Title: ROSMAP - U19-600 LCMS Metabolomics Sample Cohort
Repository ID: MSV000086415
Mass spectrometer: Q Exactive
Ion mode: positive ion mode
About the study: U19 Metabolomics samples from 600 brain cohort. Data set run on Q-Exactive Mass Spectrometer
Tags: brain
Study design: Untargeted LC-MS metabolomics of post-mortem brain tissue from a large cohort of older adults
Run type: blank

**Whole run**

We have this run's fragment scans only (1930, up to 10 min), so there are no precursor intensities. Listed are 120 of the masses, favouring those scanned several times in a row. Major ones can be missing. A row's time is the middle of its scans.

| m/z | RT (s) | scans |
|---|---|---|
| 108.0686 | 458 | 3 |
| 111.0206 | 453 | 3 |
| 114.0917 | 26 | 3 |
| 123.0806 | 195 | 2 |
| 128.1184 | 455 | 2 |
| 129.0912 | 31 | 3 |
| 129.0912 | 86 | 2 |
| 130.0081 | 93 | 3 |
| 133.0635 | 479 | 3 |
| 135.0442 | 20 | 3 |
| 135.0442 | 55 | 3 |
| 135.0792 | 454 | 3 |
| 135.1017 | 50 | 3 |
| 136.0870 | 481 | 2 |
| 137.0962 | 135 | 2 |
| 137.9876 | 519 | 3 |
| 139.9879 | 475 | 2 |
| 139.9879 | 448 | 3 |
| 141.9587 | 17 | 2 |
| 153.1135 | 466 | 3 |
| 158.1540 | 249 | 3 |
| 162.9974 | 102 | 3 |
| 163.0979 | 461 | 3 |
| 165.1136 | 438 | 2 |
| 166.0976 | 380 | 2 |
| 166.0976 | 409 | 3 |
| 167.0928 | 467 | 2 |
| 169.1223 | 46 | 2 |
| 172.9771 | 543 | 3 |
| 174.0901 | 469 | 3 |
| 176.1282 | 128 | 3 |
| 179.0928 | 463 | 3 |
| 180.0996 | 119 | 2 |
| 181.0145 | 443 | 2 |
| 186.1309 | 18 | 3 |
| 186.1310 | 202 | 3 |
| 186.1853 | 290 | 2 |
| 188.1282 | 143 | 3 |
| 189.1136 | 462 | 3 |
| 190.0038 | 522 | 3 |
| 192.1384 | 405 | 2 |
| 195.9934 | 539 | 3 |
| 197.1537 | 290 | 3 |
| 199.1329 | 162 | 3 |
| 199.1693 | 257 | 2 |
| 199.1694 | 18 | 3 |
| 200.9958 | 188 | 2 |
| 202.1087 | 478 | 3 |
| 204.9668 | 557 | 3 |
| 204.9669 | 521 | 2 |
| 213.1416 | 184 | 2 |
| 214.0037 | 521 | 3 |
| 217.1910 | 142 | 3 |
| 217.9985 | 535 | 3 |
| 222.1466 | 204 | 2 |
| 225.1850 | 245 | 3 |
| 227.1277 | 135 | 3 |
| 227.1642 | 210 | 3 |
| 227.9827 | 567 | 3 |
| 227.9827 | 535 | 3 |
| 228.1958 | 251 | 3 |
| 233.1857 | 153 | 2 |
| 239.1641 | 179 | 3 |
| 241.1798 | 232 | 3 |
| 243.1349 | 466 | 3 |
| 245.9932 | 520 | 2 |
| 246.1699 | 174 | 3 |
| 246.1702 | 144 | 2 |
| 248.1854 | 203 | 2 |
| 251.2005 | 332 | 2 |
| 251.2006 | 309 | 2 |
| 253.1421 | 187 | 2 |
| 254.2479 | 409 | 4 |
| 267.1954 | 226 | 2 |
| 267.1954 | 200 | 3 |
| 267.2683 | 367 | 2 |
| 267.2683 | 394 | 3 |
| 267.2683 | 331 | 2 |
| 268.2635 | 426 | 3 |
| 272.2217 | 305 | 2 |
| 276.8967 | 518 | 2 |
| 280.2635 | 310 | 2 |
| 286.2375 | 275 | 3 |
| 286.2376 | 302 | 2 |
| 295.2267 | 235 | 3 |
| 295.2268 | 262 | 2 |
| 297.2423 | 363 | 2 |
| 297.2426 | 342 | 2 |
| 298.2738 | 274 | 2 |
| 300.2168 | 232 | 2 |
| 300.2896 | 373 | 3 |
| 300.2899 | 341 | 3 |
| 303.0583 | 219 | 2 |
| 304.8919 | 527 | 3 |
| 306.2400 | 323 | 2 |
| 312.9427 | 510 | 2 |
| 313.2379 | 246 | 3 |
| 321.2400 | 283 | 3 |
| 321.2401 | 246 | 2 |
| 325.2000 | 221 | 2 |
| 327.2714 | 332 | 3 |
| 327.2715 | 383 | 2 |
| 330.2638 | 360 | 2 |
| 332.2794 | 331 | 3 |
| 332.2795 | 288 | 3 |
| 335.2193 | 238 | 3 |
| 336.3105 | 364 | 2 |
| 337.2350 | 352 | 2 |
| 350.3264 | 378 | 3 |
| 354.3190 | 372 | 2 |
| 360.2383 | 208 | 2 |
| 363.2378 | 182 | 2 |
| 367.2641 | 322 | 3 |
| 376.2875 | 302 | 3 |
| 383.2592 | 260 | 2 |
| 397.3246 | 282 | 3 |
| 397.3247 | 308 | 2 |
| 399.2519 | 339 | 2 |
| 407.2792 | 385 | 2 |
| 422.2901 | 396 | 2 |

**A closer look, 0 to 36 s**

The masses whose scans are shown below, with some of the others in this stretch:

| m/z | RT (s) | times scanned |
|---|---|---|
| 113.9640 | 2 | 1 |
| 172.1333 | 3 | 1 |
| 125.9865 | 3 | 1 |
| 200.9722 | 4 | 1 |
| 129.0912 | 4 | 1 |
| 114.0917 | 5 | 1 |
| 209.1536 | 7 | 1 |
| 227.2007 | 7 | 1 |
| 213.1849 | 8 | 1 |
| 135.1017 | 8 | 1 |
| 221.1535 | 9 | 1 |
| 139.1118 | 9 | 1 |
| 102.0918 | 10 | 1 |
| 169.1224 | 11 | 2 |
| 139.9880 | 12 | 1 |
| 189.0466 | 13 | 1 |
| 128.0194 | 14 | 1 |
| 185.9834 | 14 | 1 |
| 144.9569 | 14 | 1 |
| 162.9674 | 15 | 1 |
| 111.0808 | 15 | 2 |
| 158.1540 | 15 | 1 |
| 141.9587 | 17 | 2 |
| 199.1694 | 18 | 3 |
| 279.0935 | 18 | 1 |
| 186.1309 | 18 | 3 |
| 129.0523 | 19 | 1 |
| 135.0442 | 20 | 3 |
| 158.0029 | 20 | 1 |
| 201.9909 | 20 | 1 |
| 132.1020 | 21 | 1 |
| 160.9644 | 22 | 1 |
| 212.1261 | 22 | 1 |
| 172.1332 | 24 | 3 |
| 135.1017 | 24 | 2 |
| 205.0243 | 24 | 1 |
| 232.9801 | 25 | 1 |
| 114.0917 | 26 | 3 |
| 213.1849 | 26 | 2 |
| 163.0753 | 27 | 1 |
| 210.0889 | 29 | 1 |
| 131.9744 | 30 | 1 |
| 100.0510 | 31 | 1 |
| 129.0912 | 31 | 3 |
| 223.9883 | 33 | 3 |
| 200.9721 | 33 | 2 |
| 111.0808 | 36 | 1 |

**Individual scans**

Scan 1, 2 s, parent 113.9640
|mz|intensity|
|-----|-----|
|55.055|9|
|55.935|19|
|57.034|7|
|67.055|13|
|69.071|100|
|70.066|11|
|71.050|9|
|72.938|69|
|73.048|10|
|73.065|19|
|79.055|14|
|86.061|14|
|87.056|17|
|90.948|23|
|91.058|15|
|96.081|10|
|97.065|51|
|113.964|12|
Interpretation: Probably not a sample metabolite as such: iron adduct ion, FeC2H4NO+. A better scan would help confirm this.

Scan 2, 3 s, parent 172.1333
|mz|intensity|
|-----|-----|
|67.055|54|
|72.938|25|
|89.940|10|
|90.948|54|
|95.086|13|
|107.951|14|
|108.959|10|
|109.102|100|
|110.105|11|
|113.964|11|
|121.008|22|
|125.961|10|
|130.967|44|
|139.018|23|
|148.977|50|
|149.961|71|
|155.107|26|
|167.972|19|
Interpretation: Likely formula C9H14O2 ([M+NH4]+, ion C9H18NO2+). Much of the strong signal is not assigned to this ion.

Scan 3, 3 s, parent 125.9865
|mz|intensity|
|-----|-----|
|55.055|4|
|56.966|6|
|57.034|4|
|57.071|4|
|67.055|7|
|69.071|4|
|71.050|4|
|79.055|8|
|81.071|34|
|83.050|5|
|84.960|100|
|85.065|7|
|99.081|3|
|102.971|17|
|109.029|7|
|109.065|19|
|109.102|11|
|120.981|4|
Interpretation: Reads as inorganic or metal-containing ion. A better scan would help confirm this.

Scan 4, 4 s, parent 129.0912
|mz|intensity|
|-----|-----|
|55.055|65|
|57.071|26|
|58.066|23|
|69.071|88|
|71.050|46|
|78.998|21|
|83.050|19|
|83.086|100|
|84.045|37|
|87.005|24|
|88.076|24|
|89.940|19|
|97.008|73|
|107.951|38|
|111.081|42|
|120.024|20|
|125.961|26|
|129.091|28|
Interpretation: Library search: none. No formula scored well. Neutral losses: H2O to 111.081, CH2O2 to 83.086, C2H6O to 83.050, C2H4O2 to 69.071. Small ions: 111.081 C7H11O+, 88.076 C4H10NO+, 84.045 C4H6NO+, 83.086 C6H11+, 83.050 C5H7O+, 71.050 C4H7O+, 69.071 C5H9+. Commonly read as 84.045 (glutamate or glutamine fragment), though other structures fit.

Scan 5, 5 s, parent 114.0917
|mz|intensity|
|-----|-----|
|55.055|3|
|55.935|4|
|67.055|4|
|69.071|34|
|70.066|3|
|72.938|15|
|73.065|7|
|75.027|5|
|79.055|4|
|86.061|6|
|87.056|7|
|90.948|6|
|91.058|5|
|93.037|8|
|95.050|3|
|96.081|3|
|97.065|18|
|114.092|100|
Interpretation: Ion formula C6H12NO+; adduct and structure open.
Peak formulas, by exact mass: 114.092: C6H12NO+ precursor | 97.065: C6H9O+ (NH3 lost) | 96.081: C6H10N+ (H2O lost) | 86.061: C4H8NO+ (C2H4 lost) | 79.055: C6H7+ (H2O + NH3 lost) | 73.065: C4H9O+ (C2H3N lost) | 70.066: C4H8N+ (C2H4O lost) | 69.071: C5H9+ (CH3NO lost) | 67.055: C5H7+ (CH5NO lost) | 55.055: C4H7+ (C2H5NO lost)

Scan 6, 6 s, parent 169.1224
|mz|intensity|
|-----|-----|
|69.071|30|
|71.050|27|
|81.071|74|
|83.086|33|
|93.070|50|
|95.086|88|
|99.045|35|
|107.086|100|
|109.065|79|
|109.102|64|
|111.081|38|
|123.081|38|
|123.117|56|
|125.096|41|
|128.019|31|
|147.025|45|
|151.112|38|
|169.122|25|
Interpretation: Likely formula C10H16O2 ([M+H]+, ion C10H17O2+).
Peak formulas, by exact mass: 169.122: C10H17O2+ precursor | 151.112: C10H15O+ (H2O lost) | 125.096: C8H13O+ (C2H4O lost) | 123.117: C9H15+ (CH2O2 lost) | 123.081: C8H11O+ (C2H6O lost) | 111.081: C7H11O+ (C3H6O lost) | 109.102: C8H13+ (C2H4O2 lost) | 109.065: C7H9O+ (C3H8O lost) | 107.086: C8H11+ (C2H6O2 lost) | 99.045: C5H7O2+ (C5H10 lost) | 95.086: C7H11+ (C3H6O2 lost) | 93.070: C7H9+ (C3H8O2 lost) | 83.086: C6H11+ (C4H6O2 lost) | 81.071: C6H9+ (C4H8O2 lost) | 71.050: C4H7O+ (C6H10O lost) | 69.071: C5H9+
Ranked candidates for C10H16O2 [M+H]+: diosphenol, CC1=C(O)C(=O)C(C(C)C)CC1, p=0.10 | Geranic acid, CC(C)=CCCC(C)=CC(=O)O, p=0.05 | Massoia lactone, CCCCCC1CC=CC(=O)O1, p=0.04 | none of these, p=0.81

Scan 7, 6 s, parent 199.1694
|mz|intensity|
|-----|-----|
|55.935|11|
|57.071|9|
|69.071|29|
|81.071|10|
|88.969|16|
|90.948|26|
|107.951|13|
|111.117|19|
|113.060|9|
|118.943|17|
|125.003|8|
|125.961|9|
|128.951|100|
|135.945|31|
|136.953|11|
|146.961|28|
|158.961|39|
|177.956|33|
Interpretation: Likely formula C12H22O2 ([M+H]+, ion C12H23O2+). Much of the strong signal is not assigned to this ion.

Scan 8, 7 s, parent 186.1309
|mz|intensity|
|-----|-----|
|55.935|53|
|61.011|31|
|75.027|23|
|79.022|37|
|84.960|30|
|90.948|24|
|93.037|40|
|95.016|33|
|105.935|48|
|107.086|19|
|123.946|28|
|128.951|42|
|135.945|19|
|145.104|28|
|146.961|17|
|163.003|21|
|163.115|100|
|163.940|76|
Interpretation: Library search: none. No formula scored well.

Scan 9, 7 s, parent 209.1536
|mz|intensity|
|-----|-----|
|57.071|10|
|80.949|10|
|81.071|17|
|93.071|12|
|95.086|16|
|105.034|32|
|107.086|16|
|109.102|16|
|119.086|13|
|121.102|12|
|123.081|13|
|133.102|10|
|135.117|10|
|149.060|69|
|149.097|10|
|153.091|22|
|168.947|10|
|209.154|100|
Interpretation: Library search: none. No formula scored well. Neutral losses: C4H8 to 153.091. Small ions: 149.097 C10H13O+, 135.117 C10H15+, 133.102 C10H13+, 123.081 C8H11O+, 121.102 C9H13+, 119.086 C9H11+, 109.102 C8H13+, 107.086 C8H11+, 95.086 C7H11+, 93.071 C7H9+, 81.071 C6H9+.

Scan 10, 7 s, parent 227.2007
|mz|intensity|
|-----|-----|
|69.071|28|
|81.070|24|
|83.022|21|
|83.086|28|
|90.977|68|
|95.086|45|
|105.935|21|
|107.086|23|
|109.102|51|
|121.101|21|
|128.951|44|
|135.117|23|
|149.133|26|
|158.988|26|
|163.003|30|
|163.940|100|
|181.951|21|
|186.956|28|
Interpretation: Likely formula C14H26O2 ([M+H]+, ion C14H27O2+). Much of the strong signal is not assigned to this ion.

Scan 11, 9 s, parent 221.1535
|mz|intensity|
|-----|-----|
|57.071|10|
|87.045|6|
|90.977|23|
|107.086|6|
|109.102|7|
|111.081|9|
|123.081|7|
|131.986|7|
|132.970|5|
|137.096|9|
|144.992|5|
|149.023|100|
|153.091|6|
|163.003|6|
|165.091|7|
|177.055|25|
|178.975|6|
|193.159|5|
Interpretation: Ion formula C14H21O2+; adduct and structure open. Much of the strong signal is not assigned to this ion.

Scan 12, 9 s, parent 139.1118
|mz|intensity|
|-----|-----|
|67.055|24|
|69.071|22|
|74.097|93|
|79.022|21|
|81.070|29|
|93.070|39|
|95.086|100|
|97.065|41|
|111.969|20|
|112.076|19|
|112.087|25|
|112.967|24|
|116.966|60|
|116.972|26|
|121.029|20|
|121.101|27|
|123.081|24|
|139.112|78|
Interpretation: Ion formula C9H15O+; adduct and structure open.
Peak formulas, by exact mass: 139.112: C9H15O+ precursor | 123.081: C8H11O+ (CH4 lost) | 121.101: C9H13+ (H2O lost) | 97.065: C6H9O+ (C3H6 lost) | 95.086: C7H11+ (C2H4O lost) | 93.070: C7H9+ (C2H6O lost) | 81.070: C6H9+ (C3H6O lost) | 69.071: C5H9+ (C4H6O lost) | 67.055: C5H7+ (C4H8O lost)
Ranked candidates for C9H14O [M+H]+: CC(C)C1C=CC(=O)CC1, p=0.24 | CC1(C)C2CCC(=O)C1C2, p=0.09 | 2-pentylfuran, CCCCCc1ccco1, p=0.05 | none of these, p=0.62

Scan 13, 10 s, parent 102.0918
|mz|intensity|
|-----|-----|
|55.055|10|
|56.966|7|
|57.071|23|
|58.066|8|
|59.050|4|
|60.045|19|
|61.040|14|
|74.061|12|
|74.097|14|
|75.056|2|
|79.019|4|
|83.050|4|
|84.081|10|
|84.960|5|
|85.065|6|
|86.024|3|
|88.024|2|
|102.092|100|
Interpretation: Ion formula C5H12NO+; adduct and structure open.
Peak formulas, by exact mass: 102.092: C5H12NO+ precursor | 85.065: C5H9O+ (NH3 lost) | 84.081: C5H10N+ (H2O lost) | 74.097: C4H12N+ (CO lost) | 74.061: C3H8NO+ (C2H4 lost) | 60.045: C2H6NO+ (C3H6 lost) | 59.050: C3H7O+ (C2H5N lost) | 58.066: C3H8N+ (C2H4O lost) | 57.071: C4H9+ (CH3NO lost) | 55.055: C4H7+ (CH5NO lost)

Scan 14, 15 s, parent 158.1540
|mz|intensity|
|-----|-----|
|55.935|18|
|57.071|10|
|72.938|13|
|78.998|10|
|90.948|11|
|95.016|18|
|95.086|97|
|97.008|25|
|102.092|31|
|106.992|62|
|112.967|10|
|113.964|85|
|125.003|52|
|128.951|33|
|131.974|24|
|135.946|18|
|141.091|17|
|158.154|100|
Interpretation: Likely formula C9H19NO ([M+H]+, ion C9H20NO+). Much of the strong signal is not assigned to this ion.

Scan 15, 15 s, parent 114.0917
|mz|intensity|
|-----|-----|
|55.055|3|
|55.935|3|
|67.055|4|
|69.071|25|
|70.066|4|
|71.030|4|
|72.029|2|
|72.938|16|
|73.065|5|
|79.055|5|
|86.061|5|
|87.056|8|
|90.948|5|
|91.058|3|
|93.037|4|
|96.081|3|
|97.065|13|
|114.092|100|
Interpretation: Ion formula C6H12NO+; adduct and structure open.
Peak formulas, by exact mass: 114.092: C6H12NO+ precursor | 97.065: C6H9O+ (NH3 lost) | 96.081: C6H10N+ (H2O lost) | 86.061: C4H8NO+ (C2H4 lost) | 79.055: C6H7+ (H2O + NH3 lost) | 73.065: C4H9O+ (C2H3N lost) | 70.066: C4H8N+ (C2H4O lost) | 69.071: C5H9+ (CH3NO lost) | 67.055: C5H7+ (CH5NO lost) | 55.055: C4H7+ (C2H5NO lost)

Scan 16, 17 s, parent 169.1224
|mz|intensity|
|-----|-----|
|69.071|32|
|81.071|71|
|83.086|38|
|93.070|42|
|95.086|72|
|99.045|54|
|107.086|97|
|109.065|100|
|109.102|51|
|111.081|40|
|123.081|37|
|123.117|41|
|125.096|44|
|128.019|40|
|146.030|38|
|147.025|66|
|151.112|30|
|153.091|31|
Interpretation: Ion formula C10H17O2+; adduct and structure open.
Peak formulas, by exact mass: 153.091: C9H13O2+ (CH4 lost) | 151.112: C10H15O+ (H2O lost) | 125.096: C8H13O+ (C2H4O lost) | 123.117: C9H15+ (CH2O2 lost) | 123.081: C8H11O+ (C2H6O lost) | 111.081: C7H11O+ (C3H6O lost) | 109.102: C8H13+ (C2H4O2 lost) | 109.065: C7H9O+ (C3H8O lost) | 107.086: C8H11+ (C2H6O2 lost) | 99.045: C5H7O2+ (C5H10 lost) | 95.086: C7H11+ (C3H6O2 lost) | 93.070: C7H9+ (C3H8O2 lost) | 83.086: C6H11+ (C4H6O2 lost) | 81.071: C6H9+ (C4H8O2 lost) | 69.071: C5H9+

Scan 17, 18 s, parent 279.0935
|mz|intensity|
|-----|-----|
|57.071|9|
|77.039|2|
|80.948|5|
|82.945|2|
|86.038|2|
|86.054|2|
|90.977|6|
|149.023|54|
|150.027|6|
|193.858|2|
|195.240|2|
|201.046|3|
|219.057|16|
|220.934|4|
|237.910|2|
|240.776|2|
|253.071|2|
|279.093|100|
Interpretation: Ion formula C18H16OP+; adduct and structure open. A better scan would help confirm this.

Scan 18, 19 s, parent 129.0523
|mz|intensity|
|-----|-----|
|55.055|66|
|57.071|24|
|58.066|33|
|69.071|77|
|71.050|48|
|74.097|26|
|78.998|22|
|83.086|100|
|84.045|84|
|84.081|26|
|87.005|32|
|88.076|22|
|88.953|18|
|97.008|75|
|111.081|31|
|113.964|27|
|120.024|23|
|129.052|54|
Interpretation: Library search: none. No formula scored well. Neutral losses: C3H6 to 87.005. Small ions: 84.045 C4H6NO+. Commonly read as 84.045 (glutamate or glutamine fragment), though other structures fit.

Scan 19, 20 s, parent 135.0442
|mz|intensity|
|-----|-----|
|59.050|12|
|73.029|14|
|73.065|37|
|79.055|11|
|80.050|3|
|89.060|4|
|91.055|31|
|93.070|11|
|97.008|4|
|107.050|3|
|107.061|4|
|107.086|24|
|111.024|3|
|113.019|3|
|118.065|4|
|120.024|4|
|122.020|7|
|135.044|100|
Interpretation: Ion formula C8H7O2+; adduct and structure open.

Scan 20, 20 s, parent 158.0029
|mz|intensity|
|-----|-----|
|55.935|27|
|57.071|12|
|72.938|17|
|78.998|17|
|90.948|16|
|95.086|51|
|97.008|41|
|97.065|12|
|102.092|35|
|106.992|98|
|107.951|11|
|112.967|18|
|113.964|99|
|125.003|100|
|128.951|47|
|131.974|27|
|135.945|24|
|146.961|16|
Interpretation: Probably not a sample metabolite as such: iron adduct ion, FeC5H10O2+. A better scan would help confirm this.

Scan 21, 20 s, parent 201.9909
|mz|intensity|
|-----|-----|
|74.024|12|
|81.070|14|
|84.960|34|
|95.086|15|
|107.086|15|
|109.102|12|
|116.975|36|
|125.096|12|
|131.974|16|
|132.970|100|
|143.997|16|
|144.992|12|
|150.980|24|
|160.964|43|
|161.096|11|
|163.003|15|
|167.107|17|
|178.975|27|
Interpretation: Reads as inorganic or metal-containing ion. A better scan would help confirm this.

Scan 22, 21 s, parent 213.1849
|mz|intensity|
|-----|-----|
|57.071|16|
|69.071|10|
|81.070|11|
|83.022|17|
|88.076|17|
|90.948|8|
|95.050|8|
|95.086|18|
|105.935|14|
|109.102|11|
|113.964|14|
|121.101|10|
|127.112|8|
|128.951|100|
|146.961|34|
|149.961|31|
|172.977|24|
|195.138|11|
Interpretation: Likely formula C13H24O2 ([M+H]+, ion C13H25O2+). Much of the strong signal is not assigned to this ion.

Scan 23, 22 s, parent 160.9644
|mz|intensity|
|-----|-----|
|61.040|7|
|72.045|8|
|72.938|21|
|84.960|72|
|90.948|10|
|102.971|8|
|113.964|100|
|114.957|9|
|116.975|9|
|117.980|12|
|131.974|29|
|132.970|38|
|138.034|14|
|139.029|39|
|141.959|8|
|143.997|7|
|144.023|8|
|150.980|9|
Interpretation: Reads as inorganic or metal-containing ion.

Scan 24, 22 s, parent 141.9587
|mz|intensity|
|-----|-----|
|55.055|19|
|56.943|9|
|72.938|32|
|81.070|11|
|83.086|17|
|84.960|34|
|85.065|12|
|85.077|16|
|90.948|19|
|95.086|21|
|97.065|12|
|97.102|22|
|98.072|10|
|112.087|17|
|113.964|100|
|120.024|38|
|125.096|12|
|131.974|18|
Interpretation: Probably not a sample metabolite as such: iron adduct ion, FeC3H4NO2+.

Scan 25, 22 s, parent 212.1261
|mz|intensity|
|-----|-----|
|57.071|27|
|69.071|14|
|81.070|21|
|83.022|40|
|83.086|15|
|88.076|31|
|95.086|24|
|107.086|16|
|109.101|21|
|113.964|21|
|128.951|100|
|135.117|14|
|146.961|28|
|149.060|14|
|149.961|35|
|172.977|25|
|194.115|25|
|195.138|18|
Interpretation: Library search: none. No formula scored well. Neutral losses: H2O to 194.115. Small ions: 88.076 C4H10NO+, 83.086 C6H11+, 69.071 C5H9+.

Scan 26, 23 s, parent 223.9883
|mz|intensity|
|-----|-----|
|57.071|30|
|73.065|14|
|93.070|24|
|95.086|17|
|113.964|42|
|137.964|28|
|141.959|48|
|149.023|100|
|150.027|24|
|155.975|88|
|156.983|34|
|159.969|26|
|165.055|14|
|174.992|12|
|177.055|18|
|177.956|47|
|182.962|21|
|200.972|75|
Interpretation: Reads as inorganic or metal-containing ion. A better scan would help confirm this.

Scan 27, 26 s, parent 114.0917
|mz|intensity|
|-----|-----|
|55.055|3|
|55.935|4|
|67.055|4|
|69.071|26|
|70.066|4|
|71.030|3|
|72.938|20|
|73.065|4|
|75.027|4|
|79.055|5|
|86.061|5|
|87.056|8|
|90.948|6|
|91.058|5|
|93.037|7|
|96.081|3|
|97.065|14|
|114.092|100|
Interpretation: Ion formula C6H12NO+; adduct and structure open.
Peak formulas, by exact mass: 114.092: C6H12NO+ precursor | 97.065: C6H9O+ (NH3 lost) | 96.081: C6H10N+ (H2O lost) | 86.061: C4H8NO+ (C2H4 lost) | 79.055: C6H7+ (H2O + NH3 lost) | 73.065: C4H9O+ (C2H3N lost) | 70.066: C4H8N+ (C2H4O lost) | 69.071: C5H9+ (CH3NO lost) | 67.055: C5H7+ (CH5NO lost) | 55.055: C4H7+ (C2H5NO lost)

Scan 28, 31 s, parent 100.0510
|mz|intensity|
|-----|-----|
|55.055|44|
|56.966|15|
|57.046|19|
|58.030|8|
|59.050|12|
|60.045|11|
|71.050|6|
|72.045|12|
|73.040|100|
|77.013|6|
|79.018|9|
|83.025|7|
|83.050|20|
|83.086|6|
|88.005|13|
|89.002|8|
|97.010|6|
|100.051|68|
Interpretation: Likely formula C3H5N3O ([M+H]+, ion C3H6N3O+).
Peak formulas, by exact mass: 100.051: C3H6N3O+ precursor | 83.025: C3H3N2O+ (NH3 lost) | 73.040: C2H5N2O+ (HCN lost) | 60.045: C2H6NO+ (CN2 lost) | 58.030: C2H4NO+ (CH2N2 lost) | 57.046: C2H5N2+ (HNCO lost)
Ranked candidates for C3H5N3O [M+H]+: cyanomethylurea, N#CCNC(N)=O, p=0.15 | 5-amino-1H-imidazol-4-ol, Nc1[nH]cnc1O, p=0.07 | N=C1OC(=N)C1N (in silico), p=0.06 | 4-amino-1,3-dihydroimidazol-2-one, Nc1c[nH]c(=O)[nH]1, p=0.05 | 2,5-dihydro-1H-1,3,5-triazin-6-one, O=C1NC=NCN1, p=0.05 | none of these, p=0.62

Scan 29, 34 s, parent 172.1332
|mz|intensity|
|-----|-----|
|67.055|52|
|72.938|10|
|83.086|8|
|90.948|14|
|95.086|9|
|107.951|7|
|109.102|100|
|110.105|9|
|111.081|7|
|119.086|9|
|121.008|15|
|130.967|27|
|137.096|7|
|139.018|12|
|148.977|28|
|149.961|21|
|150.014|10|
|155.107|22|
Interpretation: Likely formula C9H14O2 ([M+NH4]+, ion C9H18NO2+).
Peak formulas, by exact mass: 155.107: C9H15O2+ (NH3 lost) | 137.096: C9H13O+ (H2O + NH3 lost) | 119.086: C9H11+ (2 H2O + NH3 lost) | 111.081: C7H11O+ (C2H7NO lost) | 109.102: C8H13+ (CH5NO2 lost) | 95.086: C7H11+ (C2H7NO2 lost) | 83.086: C6H11+ (C3H7NO2 lost) | 67.055: C5H7+

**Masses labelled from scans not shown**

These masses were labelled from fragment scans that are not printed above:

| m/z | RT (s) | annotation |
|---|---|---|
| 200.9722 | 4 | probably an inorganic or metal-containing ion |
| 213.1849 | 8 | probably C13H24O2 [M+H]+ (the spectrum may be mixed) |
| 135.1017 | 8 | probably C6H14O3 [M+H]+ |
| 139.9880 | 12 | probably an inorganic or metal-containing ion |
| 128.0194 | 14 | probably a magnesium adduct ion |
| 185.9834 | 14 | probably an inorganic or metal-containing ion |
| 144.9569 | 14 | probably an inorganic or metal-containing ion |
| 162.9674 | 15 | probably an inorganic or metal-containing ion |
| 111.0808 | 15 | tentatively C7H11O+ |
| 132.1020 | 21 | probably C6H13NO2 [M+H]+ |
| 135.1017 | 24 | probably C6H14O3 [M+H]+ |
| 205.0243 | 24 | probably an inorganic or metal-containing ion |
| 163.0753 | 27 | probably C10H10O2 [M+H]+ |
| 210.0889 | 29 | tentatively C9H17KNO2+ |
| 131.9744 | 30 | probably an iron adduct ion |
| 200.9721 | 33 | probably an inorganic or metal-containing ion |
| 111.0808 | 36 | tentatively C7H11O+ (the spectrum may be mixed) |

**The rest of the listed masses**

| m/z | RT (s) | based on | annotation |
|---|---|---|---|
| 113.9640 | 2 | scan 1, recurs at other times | probably an iron adduct ion (perhaps background, or a peak's tail) |
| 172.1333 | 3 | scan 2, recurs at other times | probably C9H14O2 [M+NH4]+ (the spectrum may be mixed) (perhaps background, or a peak's tail) |
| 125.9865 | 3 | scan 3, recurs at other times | probably an inorganic or metal-containing ion (perhaps background, or a peak's tail) |
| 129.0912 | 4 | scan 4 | unknown |
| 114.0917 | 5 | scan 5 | C6H12NO+ |
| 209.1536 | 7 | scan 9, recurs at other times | unknown (perhaps background, or a peak's tail) |
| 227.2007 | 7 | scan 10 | probably C14H26O2 [M+H]+ (the spectrum may be mixed) |
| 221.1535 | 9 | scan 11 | probably C14H21O2+ (the spectrum may be mixed) |
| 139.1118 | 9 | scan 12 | C9H15O+ |
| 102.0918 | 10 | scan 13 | C5H12NO+ |
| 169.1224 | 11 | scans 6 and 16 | probably C10H16O2 [M+H]+ |
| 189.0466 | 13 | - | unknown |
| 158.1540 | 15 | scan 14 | probably C9H19NO [M+H]+ (the spectrum may be mixed) |
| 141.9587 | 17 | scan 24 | probably an iron adduct ion |
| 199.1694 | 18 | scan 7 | probably C12H22O2 [M+H]+ (the spectrum may be mixed) |
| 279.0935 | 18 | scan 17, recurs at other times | probably C18H16OP+ (perhaps background, or a peak's tail) |
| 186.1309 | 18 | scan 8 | unknown |
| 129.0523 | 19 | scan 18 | unknown |
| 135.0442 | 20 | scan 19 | probably C8H7O2+ |
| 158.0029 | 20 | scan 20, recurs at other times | probably an iron adduct ion (perhaps background, or a peak's tail) |
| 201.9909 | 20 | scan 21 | probably an inorganic or metal-containing ion |
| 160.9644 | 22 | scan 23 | probably an inorganic or metal-containing ion |
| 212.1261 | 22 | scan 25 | unknown |
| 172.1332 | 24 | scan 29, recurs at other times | probably C9H14O2 [M+NH4]+ (perhaps background, or a peak's tail) |
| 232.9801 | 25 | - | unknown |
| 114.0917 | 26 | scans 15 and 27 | C6H12NO+ |
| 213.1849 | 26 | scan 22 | probably C13H24O2 [M+H]+ (the spectrum may be mixed) |
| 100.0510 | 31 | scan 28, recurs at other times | probably C3H5N3O [M+H]+ (perhaps background, or a peak's tail) |
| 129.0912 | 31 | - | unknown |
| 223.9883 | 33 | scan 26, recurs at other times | probably an inorganic or metal-containing ion (perhaps background, or a peak's tail) |